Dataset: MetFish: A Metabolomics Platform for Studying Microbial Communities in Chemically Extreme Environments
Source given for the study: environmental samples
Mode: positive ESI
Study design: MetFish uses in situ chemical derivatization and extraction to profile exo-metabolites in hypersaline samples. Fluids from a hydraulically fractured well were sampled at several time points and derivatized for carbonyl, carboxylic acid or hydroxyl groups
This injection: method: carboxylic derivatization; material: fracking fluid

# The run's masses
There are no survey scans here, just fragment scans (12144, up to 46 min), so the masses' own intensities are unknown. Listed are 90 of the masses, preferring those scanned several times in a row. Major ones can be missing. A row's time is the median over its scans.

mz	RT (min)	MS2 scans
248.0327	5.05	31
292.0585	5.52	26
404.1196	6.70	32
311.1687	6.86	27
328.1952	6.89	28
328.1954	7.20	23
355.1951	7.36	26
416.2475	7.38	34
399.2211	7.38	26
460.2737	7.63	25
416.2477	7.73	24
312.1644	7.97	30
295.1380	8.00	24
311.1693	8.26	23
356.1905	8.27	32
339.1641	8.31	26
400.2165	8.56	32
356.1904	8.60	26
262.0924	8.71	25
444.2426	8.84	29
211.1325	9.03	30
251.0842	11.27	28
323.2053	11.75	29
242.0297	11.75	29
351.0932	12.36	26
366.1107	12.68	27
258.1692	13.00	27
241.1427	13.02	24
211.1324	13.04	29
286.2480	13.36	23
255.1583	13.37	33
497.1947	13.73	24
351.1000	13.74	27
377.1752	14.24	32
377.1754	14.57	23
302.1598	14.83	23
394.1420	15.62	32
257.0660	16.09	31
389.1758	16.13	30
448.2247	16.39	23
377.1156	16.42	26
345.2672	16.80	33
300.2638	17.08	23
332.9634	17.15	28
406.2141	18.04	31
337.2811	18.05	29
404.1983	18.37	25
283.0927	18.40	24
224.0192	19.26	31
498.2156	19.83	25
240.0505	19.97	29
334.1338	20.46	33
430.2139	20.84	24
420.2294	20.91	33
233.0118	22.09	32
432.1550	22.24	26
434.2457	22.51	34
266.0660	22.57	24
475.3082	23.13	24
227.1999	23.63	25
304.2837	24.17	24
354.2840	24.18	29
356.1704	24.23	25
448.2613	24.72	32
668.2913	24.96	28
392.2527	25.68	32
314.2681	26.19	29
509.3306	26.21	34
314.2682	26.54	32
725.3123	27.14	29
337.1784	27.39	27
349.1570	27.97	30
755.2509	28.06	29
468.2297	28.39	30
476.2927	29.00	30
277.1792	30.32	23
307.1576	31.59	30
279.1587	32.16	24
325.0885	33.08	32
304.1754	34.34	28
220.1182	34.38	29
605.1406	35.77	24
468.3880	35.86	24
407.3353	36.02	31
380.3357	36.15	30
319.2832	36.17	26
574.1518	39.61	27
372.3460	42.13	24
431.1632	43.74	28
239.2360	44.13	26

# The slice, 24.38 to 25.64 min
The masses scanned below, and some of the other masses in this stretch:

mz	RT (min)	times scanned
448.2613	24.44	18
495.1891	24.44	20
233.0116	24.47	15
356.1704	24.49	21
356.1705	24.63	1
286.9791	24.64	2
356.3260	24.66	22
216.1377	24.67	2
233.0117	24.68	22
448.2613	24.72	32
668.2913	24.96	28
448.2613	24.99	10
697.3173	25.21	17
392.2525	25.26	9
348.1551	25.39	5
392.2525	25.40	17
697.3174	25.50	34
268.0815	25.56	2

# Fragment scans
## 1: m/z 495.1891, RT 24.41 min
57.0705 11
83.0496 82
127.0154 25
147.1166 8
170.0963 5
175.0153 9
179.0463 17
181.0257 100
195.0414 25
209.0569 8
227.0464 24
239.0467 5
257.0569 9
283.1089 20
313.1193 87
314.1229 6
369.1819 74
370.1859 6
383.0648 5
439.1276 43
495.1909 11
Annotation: Neutral losses: C4H8 to 439.1276. Low-mass fragments fit 170.0963 C12H12N+, 147.1166 C11H15+, 83.0496 C5H7O+.

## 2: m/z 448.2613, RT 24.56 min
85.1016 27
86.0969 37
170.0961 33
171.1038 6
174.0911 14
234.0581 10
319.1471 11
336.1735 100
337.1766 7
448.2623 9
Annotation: C24H38N3O3S+; most likely C24H37N3O3S as [M+H]+. No structure assigned. Confidence 0.73. Likely class: Naphthalenes.
Chance of each structure for C24H37N3O3S [M+H]+: 0.10 CCC(C)C(C)C(=O)NCCCCCNS(=O)(=O)c1cccc2c(N(C)C)cccc12 (in silico); 0.90 none of these
Peak assignments: m/z 85.1016 C6H13+; m/z 86.0969 C5H12N+; m/z 170.0961 C12H12N+; m/z 174.0911 C11H12NO+; m/z 234.0581 C12H12NO2S+; m/z 319.1471 C17H23N2O2S+; m/z 336.1735 C17H26N3O2S+; m/z 448.2623 precursor

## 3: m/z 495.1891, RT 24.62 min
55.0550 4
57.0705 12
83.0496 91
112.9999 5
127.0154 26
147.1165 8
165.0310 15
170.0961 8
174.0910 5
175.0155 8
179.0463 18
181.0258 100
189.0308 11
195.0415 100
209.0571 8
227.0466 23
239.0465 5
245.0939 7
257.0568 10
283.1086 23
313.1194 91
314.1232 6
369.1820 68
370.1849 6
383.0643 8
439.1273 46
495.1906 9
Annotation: Low-mass fragments fit 170.0961 C12H12N+, 83.0496 C5H7O+.

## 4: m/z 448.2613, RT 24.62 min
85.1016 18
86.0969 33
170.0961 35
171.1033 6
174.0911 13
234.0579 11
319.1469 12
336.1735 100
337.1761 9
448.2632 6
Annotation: C24H38N3O3S+; most likely C24H37N3O3S as [M+H]+. No structure assigned. Confidence 0.73.
Chance of each structure for C24H37N3O3S [M+H]+: 0.10 CCC(C)C(C)C(=O)NCCCCCNS(=O)(=O)c1cccc2c(N(C)C)cccc12 (in silico); 0.90 none of these
Peak assignments: m/z 85.1016 C6H13+; m/z 86.0969 C5H12N+; m/z 170.0961 C12H12N+; m/z 174.0911 C11H12NO+; m/z 234.0579 C12H12NO2S+; m/z 319.1469 C17H23N2O2S+; m/z 336.1735 C17H26N3O2S+; m/z 448.2632 precursor

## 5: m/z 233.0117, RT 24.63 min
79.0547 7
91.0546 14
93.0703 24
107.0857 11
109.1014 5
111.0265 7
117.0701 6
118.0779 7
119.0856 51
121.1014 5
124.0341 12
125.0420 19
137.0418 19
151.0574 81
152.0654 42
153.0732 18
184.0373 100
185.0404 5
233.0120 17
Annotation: Low-mass fragments fit 93.0703 C7H9+, 91.0546 C7H7+, 79.0547 C6H7+.

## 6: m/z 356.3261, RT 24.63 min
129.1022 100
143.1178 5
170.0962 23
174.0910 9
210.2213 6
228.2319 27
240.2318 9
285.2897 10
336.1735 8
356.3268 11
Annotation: Best ion formula, uncertain: C20H42N3O2+. Confidence 0.51.
Peak assignments: m/z 129.1022 C6H13N2O+; m/z 143.1178 C7H15N2O+; m/z 210.2213 C14H28N+; m/z 228.2319 C14H30NO+; m/z 240.2318 C15H30NO+; m/z 285.2897 C17H37N2O+ (C3H5NO lost); m/z 356.3268 precursor

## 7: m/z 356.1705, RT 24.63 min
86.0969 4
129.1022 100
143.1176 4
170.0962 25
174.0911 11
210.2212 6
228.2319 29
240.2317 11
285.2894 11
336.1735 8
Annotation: Low-mass fragments fit 129.1022 C6H13N2O+. Tentative formulas, best first: C18H22N5O3+, score 0.46.

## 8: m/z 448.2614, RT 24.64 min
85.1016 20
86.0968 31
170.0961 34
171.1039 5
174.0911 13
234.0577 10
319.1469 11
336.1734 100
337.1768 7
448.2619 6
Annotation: C24H38N3O3S+; most likely C24H37N3O3S as [M+H]+. No structure assigned. Confidence 0.73. Likely class: Naphthalenes.
Chance of each structure for C24H37N3O3S [M+H]+: 0.10 CCC(C)C(C)C(=O)NCCCCCNS(=O)(=O)c1cccc2c(N(C)C)cccc12 (in silico); 0.90 none of these
Peak assignments: m/z 85.1016 C6H13+; m/z 86.0968 C5H12N+; m/z 170.0961 C12H12N+; m/z 174.0911 C11H12NO+; m/z 234.0577 C12H12NO2S+; m/z 319.1469 C17H23N2O2S+; m/z 336.1734 C17H26N3O2S+; m/z 448.2619 precursor

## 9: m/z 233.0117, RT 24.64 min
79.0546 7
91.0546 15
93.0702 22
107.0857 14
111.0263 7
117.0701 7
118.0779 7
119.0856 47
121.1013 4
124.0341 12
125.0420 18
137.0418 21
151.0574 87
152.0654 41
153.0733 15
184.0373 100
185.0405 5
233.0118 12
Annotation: Low-mass fragments fit 93.0702 C7H9+, 91.0546 C7H7+, 79.0546 C6H7+.

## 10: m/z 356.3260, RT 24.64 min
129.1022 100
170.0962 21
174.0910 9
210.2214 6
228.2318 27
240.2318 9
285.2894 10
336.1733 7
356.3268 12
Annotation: Best ion formula, uncertain: C20H42N3O2+. Confidence 0.51.
Peak assignments: m/z 129.1022 C6H13N2O+; m/z 210.2214 C14H28N+; m/z 228.2318 C14H30NO+; m/z 240.2318 C15H30NO+; m/z 356.3268 precursor

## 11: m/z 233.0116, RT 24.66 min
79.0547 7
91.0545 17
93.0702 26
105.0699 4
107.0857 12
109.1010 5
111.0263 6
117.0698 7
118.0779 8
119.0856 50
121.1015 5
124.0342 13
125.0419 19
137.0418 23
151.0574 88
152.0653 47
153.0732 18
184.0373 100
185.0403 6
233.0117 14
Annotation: Low-mass fragments fit 93.0702 C7H9+, 91.0545 C7H7+, 79.0547 C6H7+.

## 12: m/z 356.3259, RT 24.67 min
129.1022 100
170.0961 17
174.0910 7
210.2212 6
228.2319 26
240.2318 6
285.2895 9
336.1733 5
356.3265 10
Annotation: Best ion formula, uncertain: C20H42N3O2+. Confidence 0.51.
Peak assignments: m/z 129.1022 C6H13N2O+; m/z 210.2212 C14H28N+; m/z 228.2319 C14H30NO+; m/z 240.2318 C15H30NO+; m/z 356.3265 precursor

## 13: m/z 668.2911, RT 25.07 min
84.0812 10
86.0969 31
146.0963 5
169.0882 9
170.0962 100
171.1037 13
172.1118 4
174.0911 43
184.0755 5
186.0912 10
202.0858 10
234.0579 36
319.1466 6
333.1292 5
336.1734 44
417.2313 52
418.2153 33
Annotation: C34H46N5O5S2+; most likely C34H45N5O5S2 as [M+H]+. No structure assigned. Confidence 0.85.
Chance of each structure for C34H45N5O5S2 [M+H]+: 0.21 CN(C)c1cccc2c(S(=O)(=O)NCCCCCNC(=O)CCCCNS(=O)(=O)c3cccc4c(N(C)C)cccc34)cccc12 (in silico); 0.79 none of these
Peak assignments: m/z 84.0812 C5H10N+; m/z 86.0969 C5H12N+; m/z 146.0963 C10H12N+; m/z 170.0962 C12H12N+; m/z 171.1037 C12H13N+•; m/z 172.1118 C12H14N+; m/z 174.0911 C11H12NO+; m/z 186.0912 C12H12NO+; m/z 202.0858 C12H12NO2+; m/z 234.0579 C12H12NO2S+; m/z 336.1734 C22H24O3+•; m/z 417.2313 C22H33N4O2S+

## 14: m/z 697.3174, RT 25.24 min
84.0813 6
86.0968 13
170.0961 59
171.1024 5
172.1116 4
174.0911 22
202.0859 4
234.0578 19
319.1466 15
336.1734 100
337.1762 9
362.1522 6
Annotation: Low-mass fragments fit 170.0961 C12H12N+, 86.0968 C5H12N+, 84.0813 C5H10N+.

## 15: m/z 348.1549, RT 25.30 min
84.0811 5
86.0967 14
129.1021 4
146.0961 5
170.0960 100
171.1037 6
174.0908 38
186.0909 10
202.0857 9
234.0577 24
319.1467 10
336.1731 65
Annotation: Low-mass fragments fit 146.0961 C10H12N+, 86.0967 C5H12N+, 84.0811 C5H10N+.

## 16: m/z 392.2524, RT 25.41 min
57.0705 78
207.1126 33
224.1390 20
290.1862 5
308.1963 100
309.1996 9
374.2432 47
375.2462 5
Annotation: C21H34N3O4+; most likely C21H33N3O4 as [M+H]+. No structure assigned. Confidence 0.75.
Chance of each structure for C21H33N3O4 [M+H]+: 0.19 CC(C)(C)C(=O)Nc1cc(NC(=O)C(C)(C)C)c(O)c(NC(=O)C(C)(C)C)c1 (in silico); 0.81 none of these
Peak assignments: m/z 57.0705 C4H9+; m/z 207.1126 C11H15N2O2+; m/z 224.1390 C11H18N3O2+; m/z 290.1862 C16H24N3O2+; m/z 374.2432 C21H32N3O3+ (H2O lost)

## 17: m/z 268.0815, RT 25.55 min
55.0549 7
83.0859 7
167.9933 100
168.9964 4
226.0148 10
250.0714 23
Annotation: C13H18NOS2+; most likely C13H17NOS2 as [M+H]+. No structure assigned. Confidence 0.89.
Chance of each structure for C13H17NOS2 [M+H]+: 0.23 3-(1,3-benzothiazol-2-ylsulfanylmethyl)pentan-3-ol, CCC(O)(CC)CSc1nc2ccccc2s1; 0.16 1-(1,3-benzothiazol-2-ylsulfanyl)-2,3-dimethylbutan-2-ol, CC(C)C(C)(O)CSc1nc2ccccc2s1; 0.61 none of these
Peak assignments: m/z 55.0549 C4H7+; m/z 83.0859 C6H11+; m/z 167.9933 C7H6NS2+; m/z 250.0714 C13H16NS2+ (H2O lost)

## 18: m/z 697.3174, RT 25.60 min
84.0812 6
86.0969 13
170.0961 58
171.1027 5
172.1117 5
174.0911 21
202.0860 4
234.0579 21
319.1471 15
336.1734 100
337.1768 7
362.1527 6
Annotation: Low-mass fragments fit 170.0961 C12H12N+, 86.0969 C5H12N+, 84.0812 C5H10N+.

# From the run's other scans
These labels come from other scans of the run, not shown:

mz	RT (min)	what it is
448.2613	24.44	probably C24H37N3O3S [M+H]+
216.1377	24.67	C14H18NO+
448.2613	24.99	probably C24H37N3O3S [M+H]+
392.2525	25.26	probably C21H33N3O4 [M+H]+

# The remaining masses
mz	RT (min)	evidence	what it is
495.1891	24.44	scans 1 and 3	not assigned
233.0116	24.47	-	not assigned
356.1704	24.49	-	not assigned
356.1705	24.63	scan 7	not assigned
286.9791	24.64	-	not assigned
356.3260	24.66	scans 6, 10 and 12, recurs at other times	tentatively C20H42N3O2+ (perhaps background, or a peak's tail)
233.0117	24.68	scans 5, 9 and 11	not assigned
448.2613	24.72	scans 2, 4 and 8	probably C24H37N3O3S [M+H]+
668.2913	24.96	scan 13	probably C34H45N5O5S2 [M+H]+
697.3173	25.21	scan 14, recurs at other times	not assigned (perhaps background, or a peak's tail)
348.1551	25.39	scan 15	not assigned
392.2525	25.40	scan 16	probably C21H33N3O4 [M+H]+
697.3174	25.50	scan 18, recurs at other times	not assigned (perhaps background, or a peak's tail)
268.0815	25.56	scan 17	probably C13H17NOS2 [M+H]+